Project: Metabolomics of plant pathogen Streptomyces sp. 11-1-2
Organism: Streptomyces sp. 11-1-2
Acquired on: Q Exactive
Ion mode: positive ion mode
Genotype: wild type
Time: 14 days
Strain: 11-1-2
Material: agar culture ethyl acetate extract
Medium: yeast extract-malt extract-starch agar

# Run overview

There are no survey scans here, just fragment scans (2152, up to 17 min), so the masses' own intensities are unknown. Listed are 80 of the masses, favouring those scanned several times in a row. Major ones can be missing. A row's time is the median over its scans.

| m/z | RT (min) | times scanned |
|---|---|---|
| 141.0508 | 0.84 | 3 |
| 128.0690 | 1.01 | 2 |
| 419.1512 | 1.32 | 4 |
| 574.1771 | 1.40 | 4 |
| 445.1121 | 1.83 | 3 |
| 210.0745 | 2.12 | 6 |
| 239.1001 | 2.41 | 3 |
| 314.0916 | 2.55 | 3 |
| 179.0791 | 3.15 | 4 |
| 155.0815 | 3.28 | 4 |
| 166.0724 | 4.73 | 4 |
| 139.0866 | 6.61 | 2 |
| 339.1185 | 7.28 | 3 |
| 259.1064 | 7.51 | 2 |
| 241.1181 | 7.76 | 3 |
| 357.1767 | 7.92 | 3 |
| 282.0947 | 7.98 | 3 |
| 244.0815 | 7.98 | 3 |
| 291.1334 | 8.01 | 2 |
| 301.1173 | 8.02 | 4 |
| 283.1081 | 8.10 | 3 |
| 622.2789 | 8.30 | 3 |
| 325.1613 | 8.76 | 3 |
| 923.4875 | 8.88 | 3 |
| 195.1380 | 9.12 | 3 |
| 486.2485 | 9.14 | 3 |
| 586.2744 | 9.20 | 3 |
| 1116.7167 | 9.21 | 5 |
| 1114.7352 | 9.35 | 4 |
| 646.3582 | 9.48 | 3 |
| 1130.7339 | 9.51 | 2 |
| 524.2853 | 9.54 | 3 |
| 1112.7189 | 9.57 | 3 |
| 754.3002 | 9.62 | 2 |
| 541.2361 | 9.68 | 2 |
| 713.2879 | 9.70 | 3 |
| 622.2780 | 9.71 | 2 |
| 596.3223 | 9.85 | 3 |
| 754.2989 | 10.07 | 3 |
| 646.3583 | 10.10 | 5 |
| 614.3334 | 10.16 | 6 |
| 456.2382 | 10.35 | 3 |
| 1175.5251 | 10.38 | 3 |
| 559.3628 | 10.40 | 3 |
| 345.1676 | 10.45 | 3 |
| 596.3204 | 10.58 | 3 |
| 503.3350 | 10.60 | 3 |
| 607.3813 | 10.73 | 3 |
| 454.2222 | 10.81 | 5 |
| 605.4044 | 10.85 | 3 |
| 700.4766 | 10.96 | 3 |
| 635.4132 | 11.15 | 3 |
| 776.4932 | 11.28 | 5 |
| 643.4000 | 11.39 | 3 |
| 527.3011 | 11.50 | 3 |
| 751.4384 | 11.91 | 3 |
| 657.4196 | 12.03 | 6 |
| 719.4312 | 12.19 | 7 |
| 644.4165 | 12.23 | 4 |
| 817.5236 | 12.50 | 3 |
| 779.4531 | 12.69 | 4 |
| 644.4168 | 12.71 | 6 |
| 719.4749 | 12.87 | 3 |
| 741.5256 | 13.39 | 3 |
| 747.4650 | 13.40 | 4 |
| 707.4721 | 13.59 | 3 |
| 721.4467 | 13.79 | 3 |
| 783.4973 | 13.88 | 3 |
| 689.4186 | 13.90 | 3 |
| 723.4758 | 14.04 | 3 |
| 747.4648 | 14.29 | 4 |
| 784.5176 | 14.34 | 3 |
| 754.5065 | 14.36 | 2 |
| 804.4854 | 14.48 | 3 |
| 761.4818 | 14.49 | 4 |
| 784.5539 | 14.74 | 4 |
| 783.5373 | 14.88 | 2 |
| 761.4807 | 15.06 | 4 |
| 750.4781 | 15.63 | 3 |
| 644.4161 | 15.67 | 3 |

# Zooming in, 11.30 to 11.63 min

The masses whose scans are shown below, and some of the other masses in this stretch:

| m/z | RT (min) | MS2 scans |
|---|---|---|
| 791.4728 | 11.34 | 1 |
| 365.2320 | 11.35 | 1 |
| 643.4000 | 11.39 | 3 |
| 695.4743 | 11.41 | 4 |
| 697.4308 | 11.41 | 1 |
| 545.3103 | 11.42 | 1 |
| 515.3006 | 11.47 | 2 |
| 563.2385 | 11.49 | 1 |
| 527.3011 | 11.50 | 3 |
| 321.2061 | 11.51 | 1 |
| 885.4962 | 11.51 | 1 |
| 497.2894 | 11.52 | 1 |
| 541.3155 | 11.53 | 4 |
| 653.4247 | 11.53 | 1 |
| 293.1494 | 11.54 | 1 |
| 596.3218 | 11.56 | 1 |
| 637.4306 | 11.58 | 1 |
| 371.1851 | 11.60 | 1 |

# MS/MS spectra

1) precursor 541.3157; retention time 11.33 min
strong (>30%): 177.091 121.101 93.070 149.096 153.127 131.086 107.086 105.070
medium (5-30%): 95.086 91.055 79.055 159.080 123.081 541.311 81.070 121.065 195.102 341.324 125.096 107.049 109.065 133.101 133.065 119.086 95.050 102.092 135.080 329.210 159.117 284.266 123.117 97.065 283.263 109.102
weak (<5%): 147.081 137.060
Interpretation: Tentative composition C32H45O7+. (p = 0.86).
Peaks: 541.311 C32H45O7+ (precursor); 283.263 C18H35O2+; 195.102 C11H15O3+; 177.091 C11H13O2+; 159.117 C12H15+; 159.080 C11H11O+; 153.127 C10H17O+; 149.096 C10H13O+; 147.081 C10H11O+; 137.060 C8H9O2+; 135.080 C9H11O+; 133.101 C10H13+; 133.065 C9H9O+; 131.086 C10H11+; 125.096 C8H13O+; 123.117 C9H15+; 123.081 C8H11O+; 121.101 C9H13+; 121.065 C8H9O+; 119.086 C9H11+; 109.102 C8H13+; 109.065 C7H9O+; 107.086 C8H11+; 107.049 C7H7O+; 105.070 C8H9+; 97.065 C6H9O+; 95.086 C7H11+; 95.050 C6H7O+; 93.070 C7H9+; 91.055 C7H7+; 81.070 C6H9+; 79.055 C6H7+

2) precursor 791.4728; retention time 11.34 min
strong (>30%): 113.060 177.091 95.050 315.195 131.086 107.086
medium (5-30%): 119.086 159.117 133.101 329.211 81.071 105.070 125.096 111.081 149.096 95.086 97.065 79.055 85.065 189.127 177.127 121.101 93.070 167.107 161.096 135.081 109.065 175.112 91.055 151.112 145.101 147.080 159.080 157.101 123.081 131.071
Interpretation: By mass alone: 161.096 C11H13O+, 159.117 C12H15+, 159.080 C11H11O+, 157.101 C12H13+, 151.112 C10H15O+, 149.096 C10H13O+, 145.101 C11H13+, 135.081 C9H11O+, 133.101 C10H13+, 131.086 C10H11+, 131.071 C6H11O3+, 125.096 C8H13O+, 123.081 C8H11O+, 121.101 C9H13+, 119.086 C9H11+, 113.060 C6H9O2+, 111.081 C7H11O+, 109.065 C7H9O+, 107.086 C8H11+, 105.070 C8H9+, 97.065 C6H9O+, 95.086 C7H11+, 95.050 C6H7O+, 93.070 C7H9+, 91.055 C7H7+, 85.065 C5H9O+.

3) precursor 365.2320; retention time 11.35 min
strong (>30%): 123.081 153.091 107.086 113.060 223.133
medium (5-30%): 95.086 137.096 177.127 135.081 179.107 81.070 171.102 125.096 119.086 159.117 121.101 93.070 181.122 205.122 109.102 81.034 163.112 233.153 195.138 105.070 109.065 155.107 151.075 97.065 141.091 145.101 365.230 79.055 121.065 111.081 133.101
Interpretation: Ion formula C21H33O5+; adduct and structure open. (p = 1.00).
Peaks: 365.230 C21H33O5+ (precursor); 233.153 C15H21O2+; 223.133 C13H19O3+; 205.122 C13H17O2+; 195.138 C12H19O2+; 181.122 C11H17O2+; 179.107 C11H15O2+; 177.127 C12H17O+; 171.102 C9H15O3+; 163.112 C11H15O+; 159.117 C12H15+; 155.107 C9H15O2+; 153.091 C9H13O2+; 151.075 C9H11O2+; 145.101 C11H13+; 141.091 C8H13O2+; 137.096 C9H13O+; 135.081 C9H11O+; 133.101 C10H13+; 125.096 C8H13O+; 123.081 C8H11O+; 121.101 C9H13+; 121.065 C8H9O+; 119.086 C9H11+; 113.060 C6H9O2+; 111.081 C7H11O+; 109.102 C8H13+; 109.065 C7H9O+; 107.086 C8H11+; 105.070 C8H9+; 97.065 C6H9O+; 95.086 C7H11+; 93.070 C7H9+; 81.070 C6H9+; 81.034 C5H5O+; 79.055 C6H7+

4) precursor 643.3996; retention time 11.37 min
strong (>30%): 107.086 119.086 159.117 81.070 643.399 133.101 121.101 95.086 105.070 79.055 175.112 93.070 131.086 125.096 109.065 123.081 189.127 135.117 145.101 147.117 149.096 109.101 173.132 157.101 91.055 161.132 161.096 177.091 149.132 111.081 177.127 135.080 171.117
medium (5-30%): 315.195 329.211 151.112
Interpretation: Tentative formulas, best first: C41H55O6+ 0.81. The first would be C41H54O6 as [M+H]+. Assuming C41H55O6+: fragments: 315.195 C20H27O3+, 189.127 C13H17O+, 177.127 C12H17O+, 177.091 C11H13O2+, 175.112 C12H15O+, 173.132 C13H17+, 171.117 C13H15+, 161.132 C12H17+, 161.096 C11H13O+, 159.117 C12H15+, 157.101 C12H13+, 151.112 C10H15O+, 149.132 C11H17+, 149.096 C10H13O+, 147.117 C11H15+, 145.101 C11H13+, 135.117 C10H15+, 135.080 C9H11O+, 133.101 C10H13+, 131.086 C10H11+, 125.096 C8H13O+, 123.081 C8H11O+, 121.101 C9H13+, 119.086 C9H11+, 111.081 C7H11O+, 109.101 C8H13+, 109.065 C7H9O+, 107.086 C8H11+, 105.070 C8H9+, 95.086 C7H11+, 93.070 C7H9+, 91.055 C7H7+, 81.070 C6H9+, 79.055 C6H7+.

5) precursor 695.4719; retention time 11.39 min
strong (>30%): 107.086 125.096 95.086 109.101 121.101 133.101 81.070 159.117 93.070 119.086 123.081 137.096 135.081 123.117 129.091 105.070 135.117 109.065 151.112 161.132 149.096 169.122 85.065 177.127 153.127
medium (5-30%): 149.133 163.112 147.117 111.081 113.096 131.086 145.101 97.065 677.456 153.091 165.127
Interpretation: Tentative composition C39H67O10+. (p = 0.79).
Chance of each structure for C39H66O10 [M+H]+: 5% CC1CC(C)C(O)(CO)OC1C1CC(C)C(C2(C)CCC(C3(C)CC(C)C4(OC(CC5CCC(C)C(C(C)C(=O)O)O5)CCC4C)O3)O2)O1; 5% COC1CC(CC2CCC(C)C(C(C)C(=O)O)O2)OC2(OC(C)(C3CCC(C)(C4OC(C5OC(O)C(C)CC5C)CC4C)O3)CC2C)C1C; 4% CC(=CC(C)C(=O)O)CCC(O)CC1CC(O)C(C)C2(O1)OC(C)(C1CCC(C)(C3OC(C4OC(CO)C(C)CC4C)CC3C)O1)CC2C; 86% not listed
Peaks: 177.127 C12H17O+; 169.122 C10H17O2+; 165.127 C11H17O+; 163.112 C11H15O+; 161.132 C12H17+; 159.117 C12H15+; 153.127 C10H17O+; 153.091 C9H13O2+; 151.112 C10H15O+; 149.133 C11H17+; 149.096 C10H13O+; 147.117 C11H15+; 145.101 C11H13+; 137.096 C9H13O+; 135.117 C10H15+; 135.081 C9H11O+; 133.101 C10H13+; 131.086 C10H11+; 129.091 C7H13O2+; 125.096 C8H13O+; 123.117 C9H15+; 123.081 C8H11O+; 121.101 C9H13+; 119.086 C9H11+; 113.096 C7H13O+; 111.081 C7H11O+; 109.101 C8H13+; 109.065 C7H9O+; 107.086 C8H11+; 105.070 C8H9+; 97.065 C6H9O+; 95.086 C7H11+; 93.070 C7H9+; 85.065 C5H9O+; 81.070 C6H9+

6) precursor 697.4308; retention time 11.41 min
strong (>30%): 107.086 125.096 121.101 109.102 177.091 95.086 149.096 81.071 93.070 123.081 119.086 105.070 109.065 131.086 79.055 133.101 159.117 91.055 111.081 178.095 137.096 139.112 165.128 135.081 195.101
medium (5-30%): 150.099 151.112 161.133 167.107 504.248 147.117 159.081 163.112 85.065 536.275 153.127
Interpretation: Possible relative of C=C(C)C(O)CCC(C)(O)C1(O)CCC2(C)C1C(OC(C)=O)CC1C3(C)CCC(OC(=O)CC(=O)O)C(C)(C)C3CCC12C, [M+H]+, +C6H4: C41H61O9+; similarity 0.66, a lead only. Tentative formulas, best first: C41H61O9+ 0.76. The first would be C41H60O9 as [M+H]+. Assuming C41H61O9+: fragments: 195.101 C11H15O3+, 177.091 C11H13O2+, 167.107 C10H15O2+, 165.128 C11H17O+, 163.112 C11H15O+, 161.133 C12H17+, 159.117 C12H15+, 159.081 C11H11O+, 153.127 C10H17O+, 151.112 C10H15O+, 149.096 C10H13O+, 147.117 C11H15+, 139.112 C9H15O+, 137.096 C9H13O+, 135.081 C9H11O+, 133.101 C10H13+, 131.086 C10H11+, 125.096 C8H13O+, 123.081 C8H11O+, 121.101 C9H13+, 119.086 C9H11+, 111.081 C7H11O+, 109.102 C8H13+, 109.065 C7H9O+, 107.086 C8H11+, 105.070 C8H9+, 95.086 C7H11+, 93.070 C7H9+, 91.055 C7H7+, 85.065 C5H9O+, 81.071 C6H9+, 79.055 C6H7+.

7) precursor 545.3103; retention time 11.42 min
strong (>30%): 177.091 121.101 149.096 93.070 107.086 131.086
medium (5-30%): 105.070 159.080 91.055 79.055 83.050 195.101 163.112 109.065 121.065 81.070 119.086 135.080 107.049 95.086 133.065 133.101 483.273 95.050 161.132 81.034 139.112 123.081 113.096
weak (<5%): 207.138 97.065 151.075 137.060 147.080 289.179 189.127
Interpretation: Tentative composition C31H45O8+. (p = 0.65).
Peaks: 207.138 C13H19O2+; 195.101 C11H15O3+; 177.091 C11H13O2+; 163.112 C11H15O+; 161.132 C12H17+; 159.080 C11H11O+; 151.075 C9H11O2+; 149.096 C10H13O+; 139.112 C9H15O+; 137.060 C8H9O2+; 135.080 C9H11O+; 133.101 C10H13+; 133.065 C9H9O+; 131.086 C10H11+; 123.081 C8H11O+; 121.101 C9H13+; 121.065 C8H9O+; 119.086 C9H11+; 113.096 C7H13O+; 109.065 C7H9O+; 107.086 C8H11+; 107.049 C7H7O+; 105.070 C8H9+; 97.065 C6H9O+; 95.086 C7H11+; 95.050 C6H7O+; 93.070 C7H9+; 91.055 C7H7+; 83.050 C5H7O+; 81.070 C6H9+; 81.034 C5H5O+; 79.055 C6H7+

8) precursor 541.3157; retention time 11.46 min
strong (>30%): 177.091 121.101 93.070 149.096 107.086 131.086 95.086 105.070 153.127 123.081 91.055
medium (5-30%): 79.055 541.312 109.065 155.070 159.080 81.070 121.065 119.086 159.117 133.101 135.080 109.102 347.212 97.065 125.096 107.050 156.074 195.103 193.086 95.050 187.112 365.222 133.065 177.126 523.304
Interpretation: Tentative composition C32H45O7+. (p = 0.86).
Peaks: 541.312 C32H45O7+ (precursor); 193.086 C11H13O3+; 187.112 C13H15O+; 177.091 C11H13O2+; 159.117 C12H15+; 159.080 C11H11O+; 155.070 C8H11O3+; 153.127 C10H17O+; 149.096 C10H13O+; 135.080 C9H11O+; 133.101 C10H13+; 133.065 C9H9O+; 131.086 C10H11+; 125.096 C8H13O+; 123.081 C8H11O+; 121.101 C9H13+; 121.065 C8H9O+; 119.086 C9H11+; 109.102 C8H13+; 109.065 C7H9O+; 107.086 C8H11+; 107.050 C7H7O+; 105.070 C8H9+; 97.065 C6H9O+; 95.086 C7H11+; 95.050 C6H7O+; 93.070 C7H9+; 91.055 C7H7+; 81.070 C6H9+; 79.055 C6H7+

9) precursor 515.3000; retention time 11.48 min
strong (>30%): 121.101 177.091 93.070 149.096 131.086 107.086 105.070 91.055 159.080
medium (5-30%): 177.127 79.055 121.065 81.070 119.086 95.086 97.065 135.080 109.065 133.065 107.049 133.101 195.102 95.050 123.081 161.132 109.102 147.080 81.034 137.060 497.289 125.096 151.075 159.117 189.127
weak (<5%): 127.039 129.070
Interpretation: C30H43O7+; most likely C30H42O7 as [M+H]+. No structure assigned. (p = 0.71).
Peaks: 195.102 C11H15O3+; 189.127 C13H17O+; 177.127 C12H17O+; 177.091 C11H13O2+; 161.132 C12H17+; 159.117 C12H15+; 159.080 C11H11O+; 151.075 C9H11O2+; 149.096 C10H13O+; 147.080 C10H11O+; 137.060 C8H9O2+; 135.080 C9H11O+; 133.101 C10H13+; 133.065 C9H9O+; 131.086 C10H11+; 129.070 C10H9+; 127.039 C6H7O3+; 125.096 C8H13O+; 123.081 C8H11O+; 121.101 C9H13+; 121.065 C8H9O+; 119.086 C9H11+; 109.102 C8H13+; 109.065 C7H9O+; 107.086 C8H11+; 107.049 C7H7O+; 105.070 C8H9+; 97.065 C6H9O+; 95.086 C7H11+; 95.050 C6H7O+; 93.070 C7H9+; 91.055 C7H7+; 81.070 C6H9+; 81.034 C5H5O+; 79.055 C6H7+

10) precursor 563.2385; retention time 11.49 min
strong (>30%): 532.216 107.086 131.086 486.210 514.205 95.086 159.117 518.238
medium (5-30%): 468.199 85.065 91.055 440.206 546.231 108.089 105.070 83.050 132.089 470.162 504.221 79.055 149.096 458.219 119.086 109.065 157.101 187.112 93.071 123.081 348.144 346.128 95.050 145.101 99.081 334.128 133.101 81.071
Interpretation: By mass alone: 159.117 C12H15+, 157.101 C12H13+, 149.096 C10H13O+, 145.101 C11H13+, 133.101 C10H13+, 131.086 C10H11+, 123.081 C8H11O+, 119.086 C9H11+, 109.065 C7H9O+, 107.086 C8H11+, 105.070 C8H9+, 99.081 C6H11O+, 95.086 C7H11+, 93.071 C7H9+, 91.055 C7H7+, 83.050 C5H7O+.

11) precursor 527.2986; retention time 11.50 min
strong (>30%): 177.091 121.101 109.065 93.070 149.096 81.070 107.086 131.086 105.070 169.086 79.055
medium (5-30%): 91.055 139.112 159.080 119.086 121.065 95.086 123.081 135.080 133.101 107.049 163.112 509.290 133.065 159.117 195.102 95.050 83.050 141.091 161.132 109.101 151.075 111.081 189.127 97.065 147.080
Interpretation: Tentative composition C31H43O7+. (p = 0.79).
Peaks: 509.290 C31H41O6+; 195.102 C11H15O3+; 189.127 C13H17O+; 177.091 C11H13O2+; 169.086 C9H13O3+; 163.112 C11H15O+; 161.132 C12H17+; 159.117 C12H15+; 159.080 C11H11O+; 151.075 C9H11O2+; 149.096 C10H13O+; 147.080 C10H11O+; 141.091 C8H13O2+; 139.112 C9H15O+; 135.080 C9H11O+; 133.101 C10H13+; 133.065 C9H9O+; 131.086 C10H11+; 123.081 C8H11O+; 121.101 C9H13+; 121.065 C8H9O+; 119.086 C9H11+; 111.081 C7H11O+; 109.101 C8H13+; 109.065 C7H9O+; 107.086 C8H11+; 107.049 C7H7O+; 105.070 C8H9+; 97.065 C6H9O+; 95.086 C7H11+; 95.050 C6H7O+; 93.070 C7H9+; 91.055 C7H7+; 83.050 C5H7O+; 81.070 C6H9+; 79.055 C6H7+

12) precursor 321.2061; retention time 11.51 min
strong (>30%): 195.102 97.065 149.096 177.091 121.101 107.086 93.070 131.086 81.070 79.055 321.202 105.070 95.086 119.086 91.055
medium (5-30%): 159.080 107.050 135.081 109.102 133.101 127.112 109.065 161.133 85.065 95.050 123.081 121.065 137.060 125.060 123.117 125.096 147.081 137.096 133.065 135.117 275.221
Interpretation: C19H29O4+; most likely C19H28O4 as [M+H]+. No structure assigned. (p = 0.73).
Peaks: 195.102 C11H15O3+; 177.091 C11H13O2+; 161.133 C12H17+; 159.080 C11H11O+; 149.096 C10H13O+; 147.081 C10H11O+; 137.096 C9H13O+; 137.060 C8H9O2+; 135.117 C10H15+; 135.081 C9H11O+; 133.101 C10H13+; 133.065 C9H9O+; 131.086 C10H11+; 127.112 C8H15O+; 125.096 C8H13O+; 125.060 C7H9O2+; 123.117 C9H15+; 123.081 C8H11O+; 121.101 C9H13+; 121.065 C8H9O+; 119.086 C9H11+; 109.102 C8H13+; 109.065 C7H9O+; 107.086 C8H11+; 107.050 C7H7O+; 105.070 C8H9+; 97.065 C6H9O+; 95.086 C7H11+; 95.050 C6H7O+; 93.070 C7H9+; 91.055 C7H7+; 85.065 C5H9O+; 81.070 C6H9+; 79.055 C6H7+

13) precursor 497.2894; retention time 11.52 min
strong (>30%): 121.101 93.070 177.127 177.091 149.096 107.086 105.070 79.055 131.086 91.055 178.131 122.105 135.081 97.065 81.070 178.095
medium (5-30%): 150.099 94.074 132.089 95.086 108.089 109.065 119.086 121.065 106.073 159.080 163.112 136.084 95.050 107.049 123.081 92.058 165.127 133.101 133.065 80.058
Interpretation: Elutes with scan 9, and together they fit one molecule, C30H42O7, as [M+H]+ there and [M+H-H2O]+ here. That would make the ion C30H41O6+.
Peaks: 177.127 C12H17O+; 177.091 C11H13O2+; 165.127 C11H17O+; 163.112 C11H15O+; 159.080 C11H11O+; 149.096 C10H13O+; 135.081 C9H11O+; 133.101 C10H13+; 133.065 C9H9O+; 131.086 C10H11+; 123.081 C8H11O+; 121.101 C9H13+; 121.065 C8H9O+; 119.086 C9H11+; 109.065 C7H9O+; 107.086 C8H11+; 107.049 C7H7O+; 105.070 C8H9+; 97.065 C6H9O+; 95.086 C7H11+; 95.050 C6H7O+; 93.070 C7H9+; 91.055 C7H7+; 81.070 C6H9+; 79.055 C6H7+

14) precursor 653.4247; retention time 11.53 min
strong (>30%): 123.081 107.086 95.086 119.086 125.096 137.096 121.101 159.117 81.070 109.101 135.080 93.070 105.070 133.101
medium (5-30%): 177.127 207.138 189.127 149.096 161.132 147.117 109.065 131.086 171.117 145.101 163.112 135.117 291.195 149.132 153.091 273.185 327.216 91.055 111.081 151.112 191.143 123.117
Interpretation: Tentative formulas, best first: C36H61O10+ 0.38. By mass alone: 163.112 C11H15O+, 161.132 C12H17+, 159.117 C12H15+, 151.112 C10H15O+, 149.132 C11H17+, 149.096 C10H13O+, 147.117 C11H15+, 145.101 C11H13+, 137.096 C9H13O+, 135.117 C10H15+, 135.080 C9H11O+, 133.101 C10H13+, 131.086 C10H11+, 125.096 C8H13O+, 123.117 C9H15+, 123.081 C8H11O+, 121.101 C9H13+, 119.086 C9H11+, 111.081 C7H11O+, 109.101 C8H13+, 109.065 C7H9O+, 107.086 C8H11+, 105.070 C8H9+, 95.086 C7H11+, 93.070 C7H9+, 91.055 C7H7+, 81.070 C6H9+.

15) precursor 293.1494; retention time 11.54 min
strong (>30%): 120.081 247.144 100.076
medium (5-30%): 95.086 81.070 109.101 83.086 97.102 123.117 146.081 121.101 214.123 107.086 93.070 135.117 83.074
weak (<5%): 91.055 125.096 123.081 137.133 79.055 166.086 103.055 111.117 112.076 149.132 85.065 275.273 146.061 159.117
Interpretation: C15H21N2O4+; most likely C15H20N2O4 as [M+H]+. No structure assigned. (p = 0.91). Class: Carboxylic acids and derivatives.
Chance of each structure for C15H20N2O4 [M+H]+: 20% CC(C)CC(=NO)C(=O)NC(Cc1ccccc1)C(=O)O; 80% not listed
Peaks: 247.144 C14H19N2O2+; 214.123 C14H16NO+; 146.081 C6H12NO3+; 135.117 C10H15+; 125.096 C8H13O+; 123.117 C9H15+; 121.101 C9H13+; 120.081 C8H10N+; 109.101 C8H13+; 107.086 C8H11+; 100.076 C5H10NO+; 97.102 C7H13+; 95.086 C7H11+; 93.070 C7H9+; 91.055 C7H7+; 83.086 C6H11+; 81.070 C6H9+

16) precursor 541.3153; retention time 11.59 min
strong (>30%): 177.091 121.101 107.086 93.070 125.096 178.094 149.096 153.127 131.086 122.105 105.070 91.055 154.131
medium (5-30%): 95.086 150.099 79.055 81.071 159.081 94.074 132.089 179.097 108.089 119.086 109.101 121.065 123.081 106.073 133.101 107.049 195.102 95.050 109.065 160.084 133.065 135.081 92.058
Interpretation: Tentative composition C32H45O7+. (p = 0.86).
Peaks: 195.102 C11H15O3+; 177.091 C11H13O2+; 159.081 C11H11O+; 153.127 C10H17O+; 149.096 C10H13O+; 135.081 C9H11O+; 133.101 C10H13+; 133.065 C9H9O+; 131.086 C10H11+; 125.096 C8H13O+; 123.081 C8H11O+; 121.101 C9H13+; 121.065 C8H9O+; 119.086 C9H11+; 109.101 C8H13+; 109.065 C7H9O+; 107.086 C8H11+; 107.049 C7H7O+; 105.070 C8H9+; 95.086 C7H11+; 95.050 C6H7O+; 93.070 C7H9+; 91.055 C7H7+; 81.071 C6H9+; 79.055 C6H7+

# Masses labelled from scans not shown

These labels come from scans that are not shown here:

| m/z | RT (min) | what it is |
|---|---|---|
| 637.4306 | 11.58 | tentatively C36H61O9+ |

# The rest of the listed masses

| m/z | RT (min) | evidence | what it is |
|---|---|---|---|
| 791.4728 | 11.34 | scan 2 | unknown |
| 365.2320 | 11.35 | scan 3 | C21H33O5+ |
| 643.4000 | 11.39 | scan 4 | unknown |
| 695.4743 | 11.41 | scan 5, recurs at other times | tentatively C39H67O10+ (perhaps background, or a peak's tail) |
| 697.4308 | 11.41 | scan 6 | unknown |
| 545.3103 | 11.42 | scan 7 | tentatively C31H45O8+ |
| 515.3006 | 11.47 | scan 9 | probably C30H42O7 [M+H]+ |
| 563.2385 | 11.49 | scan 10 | unknown |
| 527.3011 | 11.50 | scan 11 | tentatively C31H43O7+ |
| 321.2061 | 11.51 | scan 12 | probably C19H28O4 [M+H]+ |
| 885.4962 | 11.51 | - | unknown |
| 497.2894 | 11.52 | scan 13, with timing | probably [M+H-H2O]+ of the molecule that gives 515.3006 (C30H42O7) |
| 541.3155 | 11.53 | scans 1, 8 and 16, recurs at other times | tentatively C32H45O7+ (perhaps background, or a peak's tail) |
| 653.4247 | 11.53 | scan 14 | unknown |
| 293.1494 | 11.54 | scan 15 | probably C15H20N2O4 [M+H]+ |
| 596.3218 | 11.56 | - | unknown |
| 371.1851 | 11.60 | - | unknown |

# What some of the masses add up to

- At 11.47 min, 2 masses probably come from one molecule, C30H42O7: 515.3006 [M+H]+ and 497.2894 [M+H-H2O]+.